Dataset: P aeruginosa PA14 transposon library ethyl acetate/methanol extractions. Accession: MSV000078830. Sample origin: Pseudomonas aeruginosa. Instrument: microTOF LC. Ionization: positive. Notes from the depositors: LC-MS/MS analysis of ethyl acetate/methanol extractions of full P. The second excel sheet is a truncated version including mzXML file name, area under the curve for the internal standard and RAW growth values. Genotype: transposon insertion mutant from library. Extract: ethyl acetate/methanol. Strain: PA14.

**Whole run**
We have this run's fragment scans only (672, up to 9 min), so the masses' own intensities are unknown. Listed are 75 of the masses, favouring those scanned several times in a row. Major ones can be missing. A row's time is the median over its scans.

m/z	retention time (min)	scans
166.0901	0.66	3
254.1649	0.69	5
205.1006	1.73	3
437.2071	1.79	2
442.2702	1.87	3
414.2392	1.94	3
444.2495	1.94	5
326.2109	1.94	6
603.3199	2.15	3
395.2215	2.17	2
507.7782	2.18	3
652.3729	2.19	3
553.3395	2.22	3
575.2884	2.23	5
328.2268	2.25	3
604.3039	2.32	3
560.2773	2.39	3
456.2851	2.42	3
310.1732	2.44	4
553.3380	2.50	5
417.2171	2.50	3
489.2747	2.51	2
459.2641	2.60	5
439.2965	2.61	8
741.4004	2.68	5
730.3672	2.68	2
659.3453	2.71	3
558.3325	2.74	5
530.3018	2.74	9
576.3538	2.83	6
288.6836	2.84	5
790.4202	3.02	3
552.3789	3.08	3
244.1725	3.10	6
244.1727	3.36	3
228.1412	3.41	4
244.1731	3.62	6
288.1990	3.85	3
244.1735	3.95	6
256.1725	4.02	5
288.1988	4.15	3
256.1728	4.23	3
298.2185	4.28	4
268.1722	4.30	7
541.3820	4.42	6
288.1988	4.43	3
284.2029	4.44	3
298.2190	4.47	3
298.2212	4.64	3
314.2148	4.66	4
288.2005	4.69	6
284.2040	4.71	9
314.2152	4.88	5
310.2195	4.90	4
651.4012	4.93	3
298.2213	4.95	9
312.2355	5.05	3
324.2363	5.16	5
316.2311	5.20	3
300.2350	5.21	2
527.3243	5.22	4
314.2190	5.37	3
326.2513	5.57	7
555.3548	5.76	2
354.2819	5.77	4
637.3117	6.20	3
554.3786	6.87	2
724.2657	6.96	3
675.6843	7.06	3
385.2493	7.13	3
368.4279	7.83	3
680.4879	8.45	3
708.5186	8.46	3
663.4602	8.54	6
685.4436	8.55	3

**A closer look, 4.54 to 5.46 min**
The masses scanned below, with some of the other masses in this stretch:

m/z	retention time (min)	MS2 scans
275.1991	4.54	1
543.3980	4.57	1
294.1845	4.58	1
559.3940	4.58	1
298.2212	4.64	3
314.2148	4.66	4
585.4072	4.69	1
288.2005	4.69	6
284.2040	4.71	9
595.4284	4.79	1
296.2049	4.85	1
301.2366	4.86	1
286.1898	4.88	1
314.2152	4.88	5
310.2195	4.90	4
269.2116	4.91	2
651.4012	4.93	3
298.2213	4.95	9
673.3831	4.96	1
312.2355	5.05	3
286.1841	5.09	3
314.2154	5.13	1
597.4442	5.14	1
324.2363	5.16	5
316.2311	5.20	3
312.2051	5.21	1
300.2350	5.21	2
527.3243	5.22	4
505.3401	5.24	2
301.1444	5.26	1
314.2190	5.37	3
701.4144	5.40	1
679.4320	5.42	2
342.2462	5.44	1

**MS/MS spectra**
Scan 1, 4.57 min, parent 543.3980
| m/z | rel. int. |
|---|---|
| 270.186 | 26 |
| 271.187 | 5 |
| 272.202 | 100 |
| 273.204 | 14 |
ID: Tentative composition C36H51N2O2+. Estimated probability 0.77.
Assigned peaks: 270.186: C18H24NO+ | 272.202: C18H26NO+

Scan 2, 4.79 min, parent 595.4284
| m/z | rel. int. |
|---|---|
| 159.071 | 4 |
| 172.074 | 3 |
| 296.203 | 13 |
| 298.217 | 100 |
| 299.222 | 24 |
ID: Tentative composition C40H55N2O2+. Estimated probability 0.81. Class: Quinolines and derivatives.
Assigned peaks: 296.203: C20H26NO+ | 298.217: C20H28NO+

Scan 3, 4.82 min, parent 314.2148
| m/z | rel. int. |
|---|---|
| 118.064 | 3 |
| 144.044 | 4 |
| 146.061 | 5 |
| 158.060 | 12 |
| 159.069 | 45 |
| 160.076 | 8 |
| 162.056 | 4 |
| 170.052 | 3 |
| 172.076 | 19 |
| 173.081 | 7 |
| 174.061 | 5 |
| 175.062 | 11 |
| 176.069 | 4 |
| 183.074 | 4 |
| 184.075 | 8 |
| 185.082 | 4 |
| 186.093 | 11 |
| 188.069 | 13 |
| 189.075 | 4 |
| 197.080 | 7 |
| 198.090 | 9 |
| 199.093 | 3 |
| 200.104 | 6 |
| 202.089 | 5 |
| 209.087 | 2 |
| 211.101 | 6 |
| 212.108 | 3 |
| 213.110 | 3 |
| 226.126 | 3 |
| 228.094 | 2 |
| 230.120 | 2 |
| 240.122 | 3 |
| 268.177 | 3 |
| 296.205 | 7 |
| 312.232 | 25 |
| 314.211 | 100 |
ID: Tentative composition C20H28NO2+. Estimated probability 0.74.
Assigned peaks: 118.064: C8H8N+ | 144.044: C9H6NO+ | 146.061: C9H8NO+ | 158.060: C10H8NO+ | 160.076: C10H10NO+ | 162.056: C9H8NO2+ | 172.076: C11H10NO+ | 176.069: C10H10NO2+ | 184.075: C12H10NO+ | 186.093: C12H12NO+ | 188.069: C11H10NO2+ | 198.090: C13H12NO+ | 212.108: C14H14NO+ | 230.120: C14H16NO2+ loss of C6H12 | 314.211: precursor
Ranked candidates for C20H27NO2 [M+H]+: 1-hydroxy-2-[(Z)-undec-4-enyl]quinolin-4-one, CCCCCCC=CCCCc1cc(=O)c2ccccc2n1O 7% | 1-methoxy-3-methyl-2-[(E)-non-2-enyl]quinolin-4-one, CCCCCCC=CCc1c(C)c(=O)c2ccccc2n1OC 5% | other 88%

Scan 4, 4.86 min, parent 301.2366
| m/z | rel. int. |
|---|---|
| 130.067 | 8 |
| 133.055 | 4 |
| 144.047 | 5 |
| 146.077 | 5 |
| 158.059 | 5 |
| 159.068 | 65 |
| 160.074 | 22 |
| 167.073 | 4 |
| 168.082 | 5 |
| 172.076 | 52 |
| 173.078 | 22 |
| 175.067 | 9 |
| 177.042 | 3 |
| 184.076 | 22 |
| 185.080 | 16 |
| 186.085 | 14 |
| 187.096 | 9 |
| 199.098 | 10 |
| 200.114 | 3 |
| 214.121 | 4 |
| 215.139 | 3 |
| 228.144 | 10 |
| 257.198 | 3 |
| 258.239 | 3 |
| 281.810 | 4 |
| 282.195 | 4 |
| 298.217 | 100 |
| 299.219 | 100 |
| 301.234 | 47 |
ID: Composition C20H30NO+; not identified further. What was isolated is the M+1 isotope of that ion.

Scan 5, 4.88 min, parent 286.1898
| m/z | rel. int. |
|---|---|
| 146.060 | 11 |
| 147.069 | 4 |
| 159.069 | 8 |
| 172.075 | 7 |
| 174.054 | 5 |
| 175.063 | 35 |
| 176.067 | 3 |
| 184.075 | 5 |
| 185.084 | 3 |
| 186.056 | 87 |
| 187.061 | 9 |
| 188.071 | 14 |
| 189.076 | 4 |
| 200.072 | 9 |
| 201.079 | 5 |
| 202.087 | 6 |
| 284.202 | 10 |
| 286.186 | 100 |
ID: Probably not a sample metabolite as such: calcium adduct ion, CaC15H29NNa+. Estimated probability 0.79.

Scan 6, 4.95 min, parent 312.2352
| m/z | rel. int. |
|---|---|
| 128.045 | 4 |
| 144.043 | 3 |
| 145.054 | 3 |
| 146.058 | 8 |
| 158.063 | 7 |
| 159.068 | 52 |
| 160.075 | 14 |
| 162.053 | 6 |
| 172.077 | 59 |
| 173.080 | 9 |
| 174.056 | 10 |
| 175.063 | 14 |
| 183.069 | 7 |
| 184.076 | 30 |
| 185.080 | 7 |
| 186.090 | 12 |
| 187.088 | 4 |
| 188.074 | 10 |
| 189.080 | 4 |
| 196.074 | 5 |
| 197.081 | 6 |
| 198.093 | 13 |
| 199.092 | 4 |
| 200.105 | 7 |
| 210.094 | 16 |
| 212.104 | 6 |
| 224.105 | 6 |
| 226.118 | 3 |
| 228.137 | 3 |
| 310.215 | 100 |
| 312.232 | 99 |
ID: Ion C21H30NO+, likely [M+H]+ of C21H29NO; structure open. Estimated probability 0.92. Class: Quinolines and derivatives.
Assigned peaks: 160.075: C10H10NO+ | 172.077: C11H10NO+ | 184.076: C12H10NO+ | 186.090: C12H12NO+ | 198.093: C13H12NO+ | 200.105: C13H14NO+ | 312.232: precursor
Ranked candidates for C21H29NO [M+H]+: CCCCCCCCC=CCCc1cc(=O)c2ccccc2[nH]1 (in silico) 8% | 2-(3'-(2'-hexylcyclopropyl)propyl)-4-hydroxyquinoline, CCCCCCC1CC1CCCc1cc(=O)c2ccccc2[nH]1 7% | other 85%

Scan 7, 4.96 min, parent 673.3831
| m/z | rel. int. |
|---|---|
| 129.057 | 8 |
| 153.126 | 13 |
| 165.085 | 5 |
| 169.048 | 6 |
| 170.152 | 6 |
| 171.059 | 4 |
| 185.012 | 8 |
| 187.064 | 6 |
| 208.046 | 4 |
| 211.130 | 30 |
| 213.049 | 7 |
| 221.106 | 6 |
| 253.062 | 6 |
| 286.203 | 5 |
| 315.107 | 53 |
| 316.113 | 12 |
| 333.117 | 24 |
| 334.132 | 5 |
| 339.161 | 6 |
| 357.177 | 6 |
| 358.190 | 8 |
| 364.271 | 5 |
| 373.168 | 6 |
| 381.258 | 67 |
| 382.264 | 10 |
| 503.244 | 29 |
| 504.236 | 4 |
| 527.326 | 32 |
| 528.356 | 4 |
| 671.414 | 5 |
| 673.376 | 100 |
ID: Tentatively Rha-Rha-C10-C10, CCCCCCCC(CC(=O)O)OC(=O)CC(CCCCCCC)OC1OC(C)C(O)C(O)C1OC1OC(C)C(O)C(O)C1O or a related isomer (C32H58O13, [M+Na]+). Estimated probability 0.63. Class: Fatty Acyls.
Assigned peaks: 339.161: C21H23O4+ | 357.177: C14H29O10+ | 373.168: C14H29O11+ | 381.258: C20H38NaO5+ | 527.326: C28H47O9+ | 673.376: precursor

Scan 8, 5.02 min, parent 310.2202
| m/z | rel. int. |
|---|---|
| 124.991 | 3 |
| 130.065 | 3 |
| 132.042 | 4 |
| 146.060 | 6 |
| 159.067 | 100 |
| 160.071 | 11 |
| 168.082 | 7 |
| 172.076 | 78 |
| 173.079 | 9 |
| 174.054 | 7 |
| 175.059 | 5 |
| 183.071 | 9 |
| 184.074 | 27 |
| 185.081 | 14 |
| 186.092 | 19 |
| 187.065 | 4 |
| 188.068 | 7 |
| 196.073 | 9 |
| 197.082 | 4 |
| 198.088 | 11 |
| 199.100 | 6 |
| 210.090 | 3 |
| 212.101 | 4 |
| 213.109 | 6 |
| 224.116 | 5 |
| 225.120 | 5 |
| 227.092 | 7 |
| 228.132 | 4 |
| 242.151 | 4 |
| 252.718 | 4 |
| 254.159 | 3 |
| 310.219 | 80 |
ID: Ion C21H28NO+, likely [M+H]+ of C21H27NO; structure open. Estimated probability 0.81. Class: Quinolines and derivatives.
Assigned peaks: 146.060: C9H8NO+ | 168.082: C12H10N+ | 172.076: C11H10NO+ | 186.092: C12H12NO+ | 310.219: precursor
Ranked candidates for C21H27NO [M+H]+: CCCCCC=CCC=CCCc1cc(=O)c2ccccc2[nH]1 (in silico) 12% | 1-methyl-2-undeca-1,5-dienylquinolin-4-one, CCCCCC=CCCC=Cc1cc(=O)c2ccccc2n1C 3% | other 85%

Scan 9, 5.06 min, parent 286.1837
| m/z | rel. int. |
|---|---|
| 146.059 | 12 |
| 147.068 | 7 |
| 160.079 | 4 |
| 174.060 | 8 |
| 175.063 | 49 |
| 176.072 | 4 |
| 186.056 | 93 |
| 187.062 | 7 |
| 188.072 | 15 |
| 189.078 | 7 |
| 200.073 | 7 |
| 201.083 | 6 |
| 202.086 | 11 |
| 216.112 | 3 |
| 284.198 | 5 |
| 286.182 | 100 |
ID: Probably not a sample metabolite as such: calcium adduct ion, CaC17H28N+. Estimated probability 0.68.

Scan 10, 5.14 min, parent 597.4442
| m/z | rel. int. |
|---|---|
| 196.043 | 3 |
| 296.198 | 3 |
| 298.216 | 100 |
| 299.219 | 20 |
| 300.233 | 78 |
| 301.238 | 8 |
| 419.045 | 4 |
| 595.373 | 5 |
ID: Ion C40H57N2O2+, likely [M+H]+ of C40H56N2O2; structure open. Estimated probability 0.81. Class: Steroids and steroid derivatives.
Assigned peaks: 298.216: C20H28NO+ | 300.233: C20H30NO+
Ranked candidates for C40H56N2O2 [M+H]+: CC1CC(=O)C=C2CCC3C4CCC(=NN=C5CCC6C7CCC8=CC(=O)CC(C)C8(C)C7CCC56C)C4(C)CCC3C21C 45% | CCCCCCCCCCc1cnc2c(O)c(CCc3ccc4cc(CCCCCCCCCC)cnc4c3O)ccc2c1 5% | other 50%

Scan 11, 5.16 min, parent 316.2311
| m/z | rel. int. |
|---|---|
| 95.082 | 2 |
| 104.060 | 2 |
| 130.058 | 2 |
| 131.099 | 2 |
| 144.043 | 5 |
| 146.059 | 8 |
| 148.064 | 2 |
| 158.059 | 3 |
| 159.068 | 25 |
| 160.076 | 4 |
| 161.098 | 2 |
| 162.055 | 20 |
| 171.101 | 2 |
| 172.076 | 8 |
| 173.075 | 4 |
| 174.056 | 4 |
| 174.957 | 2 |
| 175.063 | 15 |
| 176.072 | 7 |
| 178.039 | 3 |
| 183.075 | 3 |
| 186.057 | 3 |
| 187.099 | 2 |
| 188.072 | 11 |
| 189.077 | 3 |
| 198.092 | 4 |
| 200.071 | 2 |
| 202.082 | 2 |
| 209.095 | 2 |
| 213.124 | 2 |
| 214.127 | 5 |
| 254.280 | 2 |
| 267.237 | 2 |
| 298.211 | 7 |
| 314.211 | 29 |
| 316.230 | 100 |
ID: Ion C20H30NO2+, likely [M+H]+ of C20H29NO2; structure open. Estimated probability 0.94. Class: Quinolines and derivatives.
Assigned peaks: 144.043: C9H6NO+ | 146.059: C9H8NO+ | 158.059: C10H8NO+ | 160.076: C10H10NO+ | 162.055: C9H8NO2+ | 172.076: C11H10NO+ | 174.056: C10H8NO2+ | 176.072: C10H10NO2+ | 188.072: C11H10NO2+ | 316.230: precursor
Ranked candidates for C20H29NO2 [M+H]+: 1-hydroxy-2-undecylquinolin-4-one, CCCCCCCCCCCc1cc(=O)c2ccccc2n1O 46% | 3-hydroxy-2-undecyl-1H-quinolin-4-one, CCCCCCCCCCCc1[nH]c2ccccc2c(=O)c1O 6% | 2-decyl-1-hydroxy-3-methylquinolin-4-one, CCCCCCCCCCc1c(C)c(=O)c2ccccc2n1O 4% | other 44%

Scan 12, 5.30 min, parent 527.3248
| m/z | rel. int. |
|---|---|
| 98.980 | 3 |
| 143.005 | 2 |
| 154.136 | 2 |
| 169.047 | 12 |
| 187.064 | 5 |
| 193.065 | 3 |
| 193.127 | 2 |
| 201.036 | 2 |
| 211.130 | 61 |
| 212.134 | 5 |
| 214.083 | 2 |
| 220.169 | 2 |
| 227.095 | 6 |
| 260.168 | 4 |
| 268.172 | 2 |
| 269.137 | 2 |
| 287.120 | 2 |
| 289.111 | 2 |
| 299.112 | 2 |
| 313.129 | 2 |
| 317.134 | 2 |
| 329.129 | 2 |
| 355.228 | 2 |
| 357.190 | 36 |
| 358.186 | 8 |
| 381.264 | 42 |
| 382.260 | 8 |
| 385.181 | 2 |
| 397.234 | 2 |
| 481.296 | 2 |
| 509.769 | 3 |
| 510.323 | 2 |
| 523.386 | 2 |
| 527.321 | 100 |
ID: Likely Rha-C10-C10, CCCCCCCC(CC(=O)O)OC(=O)CC(CCCCCCC)OC1OC(C)C(O)C(O)C1O or a close isomer (C26H48O9, [M+Na]+). Estimated probability 0.78. Class: Fatty Acyls.
Assigned peaks: 169.047: C6H10NaO4+ | 193.065: C14H9O+ | 211.130: C10H20NaO3+ | 527.321: precursor

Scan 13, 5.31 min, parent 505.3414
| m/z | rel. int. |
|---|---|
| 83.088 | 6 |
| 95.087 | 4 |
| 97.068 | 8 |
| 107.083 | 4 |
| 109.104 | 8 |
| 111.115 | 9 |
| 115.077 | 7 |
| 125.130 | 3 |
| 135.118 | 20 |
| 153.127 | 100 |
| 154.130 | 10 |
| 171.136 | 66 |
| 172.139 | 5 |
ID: Comes out with scan 12, and the two masses fit one molecule, C26H48O9, as [M+Na]+ there and [M+H]+ here. Likely Rha-C10-C10, CCCCCCCC(CC(=O)O)OC(=O)CC(CCCCCCC)OC1OC(C)C(O)C(O)C1O or a close isomer (C26H48O9, [M+H]+). Estimated probability 0.79. Class: Fatty Acyls.
Assigned peaks: 111.115: C8H15+ | 115.077: C6H11O2+ | 135.118: C10H15+ | 153.127: C10H17O+ | 171.136: C10H19O2+

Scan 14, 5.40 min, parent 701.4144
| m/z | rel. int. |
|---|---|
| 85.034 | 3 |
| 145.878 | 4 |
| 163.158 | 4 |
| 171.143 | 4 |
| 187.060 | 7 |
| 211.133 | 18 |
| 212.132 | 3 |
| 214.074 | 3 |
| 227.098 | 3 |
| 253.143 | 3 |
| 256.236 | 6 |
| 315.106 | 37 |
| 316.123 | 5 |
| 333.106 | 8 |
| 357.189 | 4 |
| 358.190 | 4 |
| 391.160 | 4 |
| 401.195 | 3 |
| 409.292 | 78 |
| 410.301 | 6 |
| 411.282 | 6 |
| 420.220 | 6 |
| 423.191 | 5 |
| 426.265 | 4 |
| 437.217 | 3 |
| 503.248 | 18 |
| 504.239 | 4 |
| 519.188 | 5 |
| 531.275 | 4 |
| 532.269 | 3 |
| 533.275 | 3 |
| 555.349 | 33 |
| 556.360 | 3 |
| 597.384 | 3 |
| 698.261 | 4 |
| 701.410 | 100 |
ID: Ion C34H62NaO13+, likely [M+Na]+ of C34H62O13; structure open. Estimated probability 0.89. Class: Fatty Acyls.
Assigned peaks: 187.060: C8H11O5+ | 437.217: C21H34NaO8+ | 555.349: C28H52NaO9+ | 701.410: precursor

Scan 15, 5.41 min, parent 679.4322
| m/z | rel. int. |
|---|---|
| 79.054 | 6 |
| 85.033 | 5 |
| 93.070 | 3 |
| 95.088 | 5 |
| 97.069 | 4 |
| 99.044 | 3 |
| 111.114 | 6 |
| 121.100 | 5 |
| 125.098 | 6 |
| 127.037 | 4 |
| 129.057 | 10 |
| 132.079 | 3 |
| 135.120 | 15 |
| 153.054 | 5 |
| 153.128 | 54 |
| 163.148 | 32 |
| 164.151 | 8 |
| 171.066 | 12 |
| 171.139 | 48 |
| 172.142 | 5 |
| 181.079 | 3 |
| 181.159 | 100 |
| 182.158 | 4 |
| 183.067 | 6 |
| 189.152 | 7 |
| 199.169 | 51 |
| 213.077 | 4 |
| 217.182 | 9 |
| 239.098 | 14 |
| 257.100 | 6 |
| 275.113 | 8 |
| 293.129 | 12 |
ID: Elutes with scan 14, and together they fit one molecule, C34H62O13, as [M+Na]+ there and [M+H]+ here. Tentatively CCCCCCCCCC(CC(=O)OC(CCCCCCC)CC(=O)O)OC1OC(C)C(O)C(O)C1OC1OC(C)C(O)C(O)C1O or a related isomer (C34H62O13, [M+H]+). Estimated probability 0.52. Class: Fatty Acyls.
Assigned peaks: 79.054: C6H7+ | 121.100: C9H13+ | 125.098: C8H13O+ | 153.054: C8H9O3+ | 153.128: C10H17O+ | 163.148: C12H19+ | 171.066: C8H11O4+ | 171.139: C10H19O2+ | 181.159: C12H21O+ | 183.067: C9H11O4+ | 199.169: C12H23O2+ | 217.182: C12H25O3+ | 257.100: C12H17O6+ | 275.113: C12H19O7+ | 293.129: C23H17+
Ranked candidates for C34H62O13 [M+H]+: CCCCCCCCCC(CC(=O)OC(CCCCCCC)CC(=O)O)OC1OC(C)C(O)C(O)C1OC1OC(C)C(O)C(O)C1O 18% | CCCCCCCCCC(CC(=O)O)OC(=O)CC(CCCCCCC)OC1OC(C)C(O)C(O)C1OC1OC(C)C(O)C(O)C1O 14% | other 68%

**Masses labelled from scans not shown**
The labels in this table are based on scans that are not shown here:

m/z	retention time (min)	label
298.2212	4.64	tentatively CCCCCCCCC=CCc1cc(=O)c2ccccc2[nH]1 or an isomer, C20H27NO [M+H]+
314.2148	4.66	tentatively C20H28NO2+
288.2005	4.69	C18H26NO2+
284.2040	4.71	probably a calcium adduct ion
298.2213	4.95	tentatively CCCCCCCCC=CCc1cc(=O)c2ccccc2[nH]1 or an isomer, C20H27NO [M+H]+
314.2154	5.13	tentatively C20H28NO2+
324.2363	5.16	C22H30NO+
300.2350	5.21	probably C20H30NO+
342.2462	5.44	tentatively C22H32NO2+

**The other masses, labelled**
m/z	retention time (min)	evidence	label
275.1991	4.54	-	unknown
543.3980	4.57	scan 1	tentatively C36H51N2O2+
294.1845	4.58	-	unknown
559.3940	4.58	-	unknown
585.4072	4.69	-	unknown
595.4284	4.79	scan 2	tentatively C40H55N2O2+
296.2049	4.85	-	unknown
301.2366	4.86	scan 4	perhaps an isotope peak of C20H30NO+
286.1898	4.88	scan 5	probably a calcium adduct ion
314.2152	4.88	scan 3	tentatively C20H28NO2+
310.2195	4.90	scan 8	probably C21H27NO [M+H]+
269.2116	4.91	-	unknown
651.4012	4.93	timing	probably [M+H]+ of the molecule that gives 673.3831 (tentatively Rha-Rha-C10-C10 or an isomer)
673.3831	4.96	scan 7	tentatively Rha-Rha-C10-C10 or an isomer, C32H58O13 [M+Na]+
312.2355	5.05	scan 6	probably C21H29NO [M+H]+
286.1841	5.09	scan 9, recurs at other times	probably a calcium adduct ion (perhaps background, or a peak's tail)
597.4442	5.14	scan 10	probably C40H56N2O2 [M+H]+
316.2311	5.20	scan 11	probably C20H29NO2 [M+H]+
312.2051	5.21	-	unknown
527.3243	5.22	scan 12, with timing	probably [M+Na]+ of the molecule that gives 505.3401 (likely Rha-C10-C10 or an isomer)
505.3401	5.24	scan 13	likely Rha-C10-C10 or an isomer, C26H48O9 [M+H]+
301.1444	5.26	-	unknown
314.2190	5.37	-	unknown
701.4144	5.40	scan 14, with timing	probably [M+Na]+ of the molecule that gives 679.4320 (C34H62O13)
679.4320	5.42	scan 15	tentatively CCCCCCCCCC(CC(=O)OC(CCCCCCC)CC(=O)O)OC1OC(C)C(O)C(O)C1OC1OC(C)C(O)C(O)C1O or an isomer, C34H62O13 [M+H]+

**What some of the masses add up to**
- At 4.96 min, 2 masses probably come from one molecule, tentatively Rha-Rha-C10-C10 or an isomer (C32H58O13): 673.3831 [M+Na]+ and 651.4012 [M+H]+.
- At 5.24 min, 2 masses probably come from one molecule, likely Rha-C10-C10 or an isomer (C26H48O9): 505.3401 [M+H]+ and 527.3243 [M+Na]+.
- At 5.42 min, 2 masses probably come from one molecule, tentatively CCCCCCCCCC(CC(=O)OC(CCCCCCC)CC(=O)O)OC1OC(C)C(O)C(O)C1OC1OC(C)C(O)C(O)C1O or an isomer (C34H62O13): 679.4320 [M+H]+ and 701.4144 [M+Na]+.